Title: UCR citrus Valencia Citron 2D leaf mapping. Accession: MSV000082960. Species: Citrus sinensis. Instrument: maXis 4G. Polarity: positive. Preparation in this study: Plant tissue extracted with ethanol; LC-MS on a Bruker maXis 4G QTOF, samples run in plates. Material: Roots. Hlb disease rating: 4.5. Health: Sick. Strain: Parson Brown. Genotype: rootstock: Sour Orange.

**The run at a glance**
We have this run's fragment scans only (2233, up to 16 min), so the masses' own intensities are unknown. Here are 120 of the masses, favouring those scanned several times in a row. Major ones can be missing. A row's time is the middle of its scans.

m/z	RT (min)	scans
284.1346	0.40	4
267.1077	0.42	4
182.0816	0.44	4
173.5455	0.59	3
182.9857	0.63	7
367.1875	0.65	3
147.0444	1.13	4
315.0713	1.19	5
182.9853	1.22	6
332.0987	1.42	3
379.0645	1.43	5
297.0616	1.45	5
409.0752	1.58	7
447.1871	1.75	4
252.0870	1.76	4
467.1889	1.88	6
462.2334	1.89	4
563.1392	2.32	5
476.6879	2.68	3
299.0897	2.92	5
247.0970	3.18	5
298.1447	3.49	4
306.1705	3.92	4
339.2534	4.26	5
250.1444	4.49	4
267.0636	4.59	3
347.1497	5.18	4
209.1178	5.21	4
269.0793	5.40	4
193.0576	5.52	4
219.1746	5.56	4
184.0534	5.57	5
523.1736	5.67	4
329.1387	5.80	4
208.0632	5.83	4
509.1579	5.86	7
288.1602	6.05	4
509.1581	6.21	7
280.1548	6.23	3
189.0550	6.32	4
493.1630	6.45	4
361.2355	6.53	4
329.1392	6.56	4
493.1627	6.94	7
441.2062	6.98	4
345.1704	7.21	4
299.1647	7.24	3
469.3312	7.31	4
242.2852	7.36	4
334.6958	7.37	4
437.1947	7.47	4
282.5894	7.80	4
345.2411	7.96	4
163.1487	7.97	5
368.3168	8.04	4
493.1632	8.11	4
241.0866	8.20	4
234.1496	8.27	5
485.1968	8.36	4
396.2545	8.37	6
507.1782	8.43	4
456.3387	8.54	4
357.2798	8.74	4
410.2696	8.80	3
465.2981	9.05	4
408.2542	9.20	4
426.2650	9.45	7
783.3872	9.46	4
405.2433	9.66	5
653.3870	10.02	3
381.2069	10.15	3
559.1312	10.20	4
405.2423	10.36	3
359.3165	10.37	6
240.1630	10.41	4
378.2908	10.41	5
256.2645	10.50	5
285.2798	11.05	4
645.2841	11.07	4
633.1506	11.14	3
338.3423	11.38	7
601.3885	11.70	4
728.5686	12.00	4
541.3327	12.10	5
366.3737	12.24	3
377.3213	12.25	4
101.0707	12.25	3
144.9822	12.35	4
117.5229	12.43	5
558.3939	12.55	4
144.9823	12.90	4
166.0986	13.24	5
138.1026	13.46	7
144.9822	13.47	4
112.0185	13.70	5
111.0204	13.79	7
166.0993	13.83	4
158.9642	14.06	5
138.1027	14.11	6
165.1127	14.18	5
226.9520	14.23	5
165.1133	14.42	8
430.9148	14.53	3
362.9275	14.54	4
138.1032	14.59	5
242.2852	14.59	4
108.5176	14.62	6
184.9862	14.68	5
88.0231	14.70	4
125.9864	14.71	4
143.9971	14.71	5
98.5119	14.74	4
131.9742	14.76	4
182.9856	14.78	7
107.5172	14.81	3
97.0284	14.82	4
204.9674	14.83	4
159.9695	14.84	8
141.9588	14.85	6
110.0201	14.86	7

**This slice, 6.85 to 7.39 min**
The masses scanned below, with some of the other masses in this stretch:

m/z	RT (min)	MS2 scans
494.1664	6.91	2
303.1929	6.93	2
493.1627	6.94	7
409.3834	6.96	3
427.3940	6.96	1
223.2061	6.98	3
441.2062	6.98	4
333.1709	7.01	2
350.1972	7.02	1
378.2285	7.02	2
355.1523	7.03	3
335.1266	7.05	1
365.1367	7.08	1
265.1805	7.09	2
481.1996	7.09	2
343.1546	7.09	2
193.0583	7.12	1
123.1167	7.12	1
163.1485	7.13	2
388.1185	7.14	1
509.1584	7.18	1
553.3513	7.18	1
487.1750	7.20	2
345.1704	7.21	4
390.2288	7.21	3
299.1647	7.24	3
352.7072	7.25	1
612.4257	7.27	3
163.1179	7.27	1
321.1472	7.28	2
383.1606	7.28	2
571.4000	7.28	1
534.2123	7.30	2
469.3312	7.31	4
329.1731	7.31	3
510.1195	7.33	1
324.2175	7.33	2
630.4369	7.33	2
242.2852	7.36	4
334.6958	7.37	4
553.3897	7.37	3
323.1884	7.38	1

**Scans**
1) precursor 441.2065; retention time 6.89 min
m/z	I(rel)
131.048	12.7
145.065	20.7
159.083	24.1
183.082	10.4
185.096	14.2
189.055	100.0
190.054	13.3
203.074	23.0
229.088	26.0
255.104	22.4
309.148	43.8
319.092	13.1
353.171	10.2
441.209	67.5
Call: Reads as calcium adduct ion (CaC17H39NO7S+).

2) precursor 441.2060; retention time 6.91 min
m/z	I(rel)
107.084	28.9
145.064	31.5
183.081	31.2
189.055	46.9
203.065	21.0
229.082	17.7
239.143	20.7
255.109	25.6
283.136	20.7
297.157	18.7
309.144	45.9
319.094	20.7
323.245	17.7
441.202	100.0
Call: Candidate ion formulas, none certain: C21H33N2O6S+ 0.10.

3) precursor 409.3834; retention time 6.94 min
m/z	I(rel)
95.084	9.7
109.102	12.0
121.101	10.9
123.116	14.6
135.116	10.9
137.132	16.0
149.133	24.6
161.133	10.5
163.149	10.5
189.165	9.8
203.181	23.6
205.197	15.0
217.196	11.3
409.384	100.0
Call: Fragment formulas: 205.197 C15H25+, 203.181 C15H23+, 149.133 C11H17+, 137.132 C10H17+, 123.116 C9H15+, 109.102 C8H13+. Composition C30H49+; not identified further.

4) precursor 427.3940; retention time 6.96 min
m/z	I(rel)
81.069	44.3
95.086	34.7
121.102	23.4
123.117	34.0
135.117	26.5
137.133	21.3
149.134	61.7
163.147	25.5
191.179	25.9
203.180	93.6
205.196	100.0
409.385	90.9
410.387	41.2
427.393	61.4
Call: Likely formula C30H50O ([M+H]+, ion C30H51O+).

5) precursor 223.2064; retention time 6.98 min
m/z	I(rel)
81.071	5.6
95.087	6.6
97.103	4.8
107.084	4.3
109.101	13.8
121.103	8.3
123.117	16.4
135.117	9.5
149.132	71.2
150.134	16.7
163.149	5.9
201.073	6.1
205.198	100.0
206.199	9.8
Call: Composition C15H27O+; not identified further.

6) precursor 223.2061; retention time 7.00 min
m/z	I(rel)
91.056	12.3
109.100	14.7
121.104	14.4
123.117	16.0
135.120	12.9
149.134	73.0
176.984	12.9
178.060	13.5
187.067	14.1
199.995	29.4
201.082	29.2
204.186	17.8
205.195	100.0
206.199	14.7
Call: Fragment formulas: 205.195 C15H25+, 149.134 C11H17+. Composition C15H27O+; not identified further.
Structure candidates for C15H26O [M+H]+, most likely first: Bisabolol, CC(C)=CCCC(C)(O)C1CC=C(C)CC1, p=14%; nerolidol, C=CC(C)(O)CCC=C(C)CCC=C(C)C, p=9%; something else, p=77%

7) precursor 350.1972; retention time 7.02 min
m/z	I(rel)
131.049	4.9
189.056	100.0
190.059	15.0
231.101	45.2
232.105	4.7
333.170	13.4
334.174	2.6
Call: Likely formula C19H24O5 ([M+NH4]+, ion C19H28NO5+). Likely class: Coumarins and derivatives.

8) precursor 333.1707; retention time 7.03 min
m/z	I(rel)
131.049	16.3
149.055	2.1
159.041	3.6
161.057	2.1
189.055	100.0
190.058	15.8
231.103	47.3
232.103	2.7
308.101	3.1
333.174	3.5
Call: Elutes with scan 7, and the two masses fit one molecule, C19H24O5, as [M+NH4]+ there and [M+H]+ here. The ion is then C19H25O5+.

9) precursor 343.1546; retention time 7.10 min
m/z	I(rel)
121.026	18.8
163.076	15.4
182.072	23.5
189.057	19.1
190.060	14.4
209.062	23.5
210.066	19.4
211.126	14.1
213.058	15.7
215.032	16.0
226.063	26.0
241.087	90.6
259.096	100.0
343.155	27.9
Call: Composition C20H23O5+; not identified further.

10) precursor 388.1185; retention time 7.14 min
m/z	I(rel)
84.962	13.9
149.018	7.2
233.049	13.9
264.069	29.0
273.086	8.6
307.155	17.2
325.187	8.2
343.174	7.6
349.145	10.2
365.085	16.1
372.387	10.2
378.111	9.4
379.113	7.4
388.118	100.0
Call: Tentative composition C21H19NNaO5+. Another ion of the same compound would help confirm this.

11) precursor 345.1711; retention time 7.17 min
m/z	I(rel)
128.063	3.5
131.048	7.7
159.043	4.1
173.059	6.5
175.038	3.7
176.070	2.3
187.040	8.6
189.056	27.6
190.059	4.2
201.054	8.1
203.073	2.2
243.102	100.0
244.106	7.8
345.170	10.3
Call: Fragment formulas: 243.102 C15H15O3+, 201.054 C12H9O3+, 189.056 C11H9O3+, 187.040 C11H7O3+. Composition C20H25O5+; not identified further. Likely class: Coumarins and derivatives.

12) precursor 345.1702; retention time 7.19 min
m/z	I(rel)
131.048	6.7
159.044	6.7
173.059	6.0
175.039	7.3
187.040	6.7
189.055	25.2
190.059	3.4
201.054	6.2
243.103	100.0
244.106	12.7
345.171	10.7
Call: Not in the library, but it fragments like [2-(7-methoxy-2-oxochromen-8-yl)-4-methylideneoxolan-3-yl] 3-methylbutanoate (C=C1COC(c2c(OC)ccc3ccc(=O)oc23)C1OC(=O)CC(C)C) offset by -13.9793 = +H2 -O. 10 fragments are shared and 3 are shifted. Likely C20H24O5, observed as [M+H]+. The formula is firmer than the structure.

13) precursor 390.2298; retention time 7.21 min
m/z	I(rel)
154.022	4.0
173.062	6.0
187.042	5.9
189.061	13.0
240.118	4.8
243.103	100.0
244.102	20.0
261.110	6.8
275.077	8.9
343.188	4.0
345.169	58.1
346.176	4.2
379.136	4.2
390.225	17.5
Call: Tentative composition C22H32NO5+. This scan alone may not settle the call.

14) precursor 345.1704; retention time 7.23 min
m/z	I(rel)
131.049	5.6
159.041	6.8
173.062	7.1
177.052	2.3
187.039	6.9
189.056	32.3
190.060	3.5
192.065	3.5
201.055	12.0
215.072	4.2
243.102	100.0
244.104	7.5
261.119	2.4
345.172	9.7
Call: Likely formula C20H24O5 ([M+H]+, ion C20H25O5+). Likely class: Coumarins and derivatives.
Structure candidates for C20H24O5 [M+H]+, most likely first: C=C(C)C(COC(=O)CC(C)C)c1c(OC)ccc2ccc(=O)oc12, p=7%; COc1ccc2ccc(=O)oc2c1CC=C(C)COC(=O)CC(C)C, p=5%; something else, p=88%

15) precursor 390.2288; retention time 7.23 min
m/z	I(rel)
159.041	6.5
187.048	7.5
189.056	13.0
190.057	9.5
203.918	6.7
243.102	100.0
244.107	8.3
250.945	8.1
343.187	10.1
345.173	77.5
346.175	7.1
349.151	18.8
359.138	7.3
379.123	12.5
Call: Tentative composition C22H32NO5+. This scan alone may not settle the call.

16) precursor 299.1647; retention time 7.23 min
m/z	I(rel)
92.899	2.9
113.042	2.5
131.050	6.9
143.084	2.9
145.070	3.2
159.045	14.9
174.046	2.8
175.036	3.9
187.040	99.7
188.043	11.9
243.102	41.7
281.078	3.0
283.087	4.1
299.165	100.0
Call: Tentative composition C19H23O3+. This scan alone may not settle the call.
Structure candidates for C19H22O3 [M+H]+, most likely first: 7-hydroxy-6,8-bis(3-methylbut-2-enyl)chromen-2-one, CC(C)=CCc1cc2ccc(=O)oc2c(CC=C(C)C)c1O, p=11%; 7-hydroxy-5,6-bis(3-methylbut-2-enyl)chromen-2-one, CC(C)=CCc1c(O)cc2oc(=O)ccc2c1CC=C(C)C, p=4%; something else, p=85%

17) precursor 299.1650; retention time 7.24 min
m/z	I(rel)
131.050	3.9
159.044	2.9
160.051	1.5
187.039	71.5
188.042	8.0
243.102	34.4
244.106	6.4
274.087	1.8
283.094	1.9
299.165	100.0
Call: Composition C19H23O3+; not identified further. Possibly formed in the source.

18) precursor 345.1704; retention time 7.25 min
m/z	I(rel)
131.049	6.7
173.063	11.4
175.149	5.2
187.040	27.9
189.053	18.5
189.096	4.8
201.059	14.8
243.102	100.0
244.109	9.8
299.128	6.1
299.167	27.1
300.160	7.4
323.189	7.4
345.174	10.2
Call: Likely formula C20H24O5 ([M+H]+, ion C20H25O5+).

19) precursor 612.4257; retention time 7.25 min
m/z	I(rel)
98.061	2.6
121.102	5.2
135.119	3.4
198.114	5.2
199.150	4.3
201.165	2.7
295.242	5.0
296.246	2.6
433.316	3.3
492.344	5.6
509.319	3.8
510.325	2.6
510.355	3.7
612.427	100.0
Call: Tentative composition C37H58NO6+. This scan alone may not settle the call.

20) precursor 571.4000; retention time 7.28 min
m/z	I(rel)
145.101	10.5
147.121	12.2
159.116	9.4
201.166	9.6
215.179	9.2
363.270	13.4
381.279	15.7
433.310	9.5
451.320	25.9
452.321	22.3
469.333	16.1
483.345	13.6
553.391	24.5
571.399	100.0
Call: Peaks explained: 553.391 C35H53O5+, 451.320 C30H43O3+. Composition C35H55O6+; not identified further.

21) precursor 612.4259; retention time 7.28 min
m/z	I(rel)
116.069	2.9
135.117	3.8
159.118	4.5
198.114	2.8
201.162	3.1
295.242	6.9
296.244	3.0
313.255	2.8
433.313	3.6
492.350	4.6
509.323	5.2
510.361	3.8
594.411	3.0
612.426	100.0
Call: Fragment formulas: 492.350 C32H46NO3+, 295.242 C22H31+. Tentative composition C37H58NO6+.

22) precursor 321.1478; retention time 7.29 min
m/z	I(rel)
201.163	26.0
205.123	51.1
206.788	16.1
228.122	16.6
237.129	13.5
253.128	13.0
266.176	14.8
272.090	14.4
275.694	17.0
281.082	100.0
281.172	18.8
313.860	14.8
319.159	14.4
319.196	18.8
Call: Tentative composition C19H22NaO3+. Another ion of the same compound would help confirm this. Much of the strong signal is not assigned to this ion.

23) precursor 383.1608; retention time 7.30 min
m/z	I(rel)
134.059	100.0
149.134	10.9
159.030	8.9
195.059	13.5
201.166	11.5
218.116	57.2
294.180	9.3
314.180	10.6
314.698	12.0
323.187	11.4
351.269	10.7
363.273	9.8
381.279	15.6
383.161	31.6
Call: Tentative composition C21H23N2O5+. This scan alone may not settle the call.

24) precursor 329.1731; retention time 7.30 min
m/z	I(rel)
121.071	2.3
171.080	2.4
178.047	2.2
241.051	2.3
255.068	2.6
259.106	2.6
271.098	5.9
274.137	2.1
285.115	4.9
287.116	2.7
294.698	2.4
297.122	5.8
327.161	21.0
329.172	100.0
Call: Tentative composition C18H26NaO4+. This scan alone may not settle the call.

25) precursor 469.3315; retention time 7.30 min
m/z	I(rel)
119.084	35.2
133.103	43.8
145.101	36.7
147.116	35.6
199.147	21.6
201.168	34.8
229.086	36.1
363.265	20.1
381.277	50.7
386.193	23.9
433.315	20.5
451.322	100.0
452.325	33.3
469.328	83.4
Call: Composition C30H45O4+; not identified further. This scan alone may not settle the call.

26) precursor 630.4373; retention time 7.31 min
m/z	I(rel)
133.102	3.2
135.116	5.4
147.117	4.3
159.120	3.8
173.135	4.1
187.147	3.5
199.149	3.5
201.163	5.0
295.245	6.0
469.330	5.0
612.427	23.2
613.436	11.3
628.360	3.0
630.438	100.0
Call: Peaks explained: 612.427 C37H58NO6+, 295.245 C22H31+, 135.116 C10H15+. Tentative composition C37H60NO7+.
Structure candidates for C37H59NO7 [M+H]+, most likely first: CC(=O)OCC1(C)C(OC(C)=O)CCC2(C)C1CCC1(C)C2CC=C2C3C(C(=O)NC(C)CO)(CCC(C)C3(C)O)CCC21C, p=38%; CC(=O)OCC1(C)C(OC(C)=O)CCC2(C)C1CCC1(C)C2CC=C2C3C(C(=O)NCCCO)(CCC(C)C3(C)O)CCC21C, p=9%; something else, p=53%

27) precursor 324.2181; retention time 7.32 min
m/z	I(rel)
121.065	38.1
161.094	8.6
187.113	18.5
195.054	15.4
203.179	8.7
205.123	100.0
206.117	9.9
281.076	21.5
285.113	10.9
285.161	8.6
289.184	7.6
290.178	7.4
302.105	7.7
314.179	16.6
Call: Tentative composition C18H30NO4+.

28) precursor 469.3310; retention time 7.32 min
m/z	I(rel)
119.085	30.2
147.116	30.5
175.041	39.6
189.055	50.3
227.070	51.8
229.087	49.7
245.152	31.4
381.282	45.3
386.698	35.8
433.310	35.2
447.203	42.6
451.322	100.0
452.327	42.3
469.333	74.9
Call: Tentative composition C30H45O4+.

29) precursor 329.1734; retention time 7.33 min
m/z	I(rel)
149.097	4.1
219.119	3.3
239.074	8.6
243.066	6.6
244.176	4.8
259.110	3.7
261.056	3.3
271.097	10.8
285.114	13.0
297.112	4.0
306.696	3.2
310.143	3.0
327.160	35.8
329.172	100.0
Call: Tentative composition C18H26NaO4+. This scan alone may not settle the call.

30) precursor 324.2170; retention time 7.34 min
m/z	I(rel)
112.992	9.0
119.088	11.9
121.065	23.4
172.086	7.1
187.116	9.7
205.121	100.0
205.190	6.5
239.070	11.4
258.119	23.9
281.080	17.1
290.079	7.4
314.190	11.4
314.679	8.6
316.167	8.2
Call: Composition C18H30NO4+; not identified further.

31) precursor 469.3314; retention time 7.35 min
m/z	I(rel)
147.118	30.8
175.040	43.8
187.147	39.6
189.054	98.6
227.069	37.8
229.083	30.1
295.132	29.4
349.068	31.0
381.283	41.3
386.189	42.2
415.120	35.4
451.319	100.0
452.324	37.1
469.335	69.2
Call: Peaks explained: 451.319 C30H43O3+, 381.283 C26H37O2+, 189.054 C11H9O3+, 175.040 C10H7O3+, 147.118 C11H15+. Tentative composition C30H45O4+.

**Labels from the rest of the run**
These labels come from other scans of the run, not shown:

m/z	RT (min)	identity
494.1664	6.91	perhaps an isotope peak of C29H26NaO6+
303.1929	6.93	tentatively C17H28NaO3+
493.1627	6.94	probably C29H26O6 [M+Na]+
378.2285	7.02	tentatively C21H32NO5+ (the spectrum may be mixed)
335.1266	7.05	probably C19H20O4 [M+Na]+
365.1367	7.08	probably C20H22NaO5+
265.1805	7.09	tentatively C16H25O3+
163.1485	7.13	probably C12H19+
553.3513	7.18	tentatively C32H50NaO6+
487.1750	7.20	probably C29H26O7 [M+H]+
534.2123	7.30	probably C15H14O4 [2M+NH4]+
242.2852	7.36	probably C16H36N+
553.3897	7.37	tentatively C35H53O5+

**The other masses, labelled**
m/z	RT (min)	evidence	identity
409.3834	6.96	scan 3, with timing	probably [M+H-H2O]+ of the molecule that gives 427.3940 (C30H50O)
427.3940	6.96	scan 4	probably C30H50O [M+H]+
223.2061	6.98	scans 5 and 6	C15H27O+
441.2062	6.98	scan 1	probably a calcium adduct ion
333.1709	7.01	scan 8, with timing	probably [M+H]+ of the molecule that gives 350.1972 (C19H24O5)
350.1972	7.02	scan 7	probably C19H24O5 [M+NH4]+
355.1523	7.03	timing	probably [M+Na]+ of the molecule that gives 350.1972 (C19H24O5)
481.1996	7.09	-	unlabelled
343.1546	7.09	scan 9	C20H23O5+
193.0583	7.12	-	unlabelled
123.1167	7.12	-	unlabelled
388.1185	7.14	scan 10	tentatively C21H19NNaO5+
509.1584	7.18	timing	probably [M+Na]+ of the molecule that gives 487.1750 (C29H26O7)
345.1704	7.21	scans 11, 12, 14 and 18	probably C20H24O5 [M+H]+
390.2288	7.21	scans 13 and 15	tentatively C22H32NO5+
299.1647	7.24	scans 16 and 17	tentatively C19H23O3+
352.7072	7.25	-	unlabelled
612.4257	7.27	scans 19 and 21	tentatively C37H58NO6+
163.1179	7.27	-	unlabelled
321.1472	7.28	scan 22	tentatively C19H22NaO3+ (the spectrum may be mixed)
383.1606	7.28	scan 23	tentatively C21H23N2O5+
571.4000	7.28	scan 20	C35H55O6+
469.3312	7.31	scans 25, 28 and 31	probably C30H45O4+
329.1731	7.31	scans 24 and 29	tentatively C18H26NaO4+
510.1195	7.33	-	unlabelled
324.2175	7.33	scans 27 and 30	tentatively C18H30NO4+
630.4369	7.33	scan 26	tentatively C37H60NO7+
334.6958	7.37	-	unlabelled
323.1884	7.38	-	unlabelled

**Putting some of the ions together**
- At 6.96 min, 2 masses probably come from one molecule, C30H50O: 427.3940 [M+H]+ and 409.3834 [M+H-H2O]+.
- At 7.02 min, 3 masses probably come from one molecule, C19H24O5: 350.1972 [M+NH4]+, 333.1709 [M+H]+ and 355.1523 [M+Na]+.
- At 7.20 min, 2 masses probably come from one molecule, C29H26O7: 487.1750 [M+H]+ and 509.1584 [M+Na]+.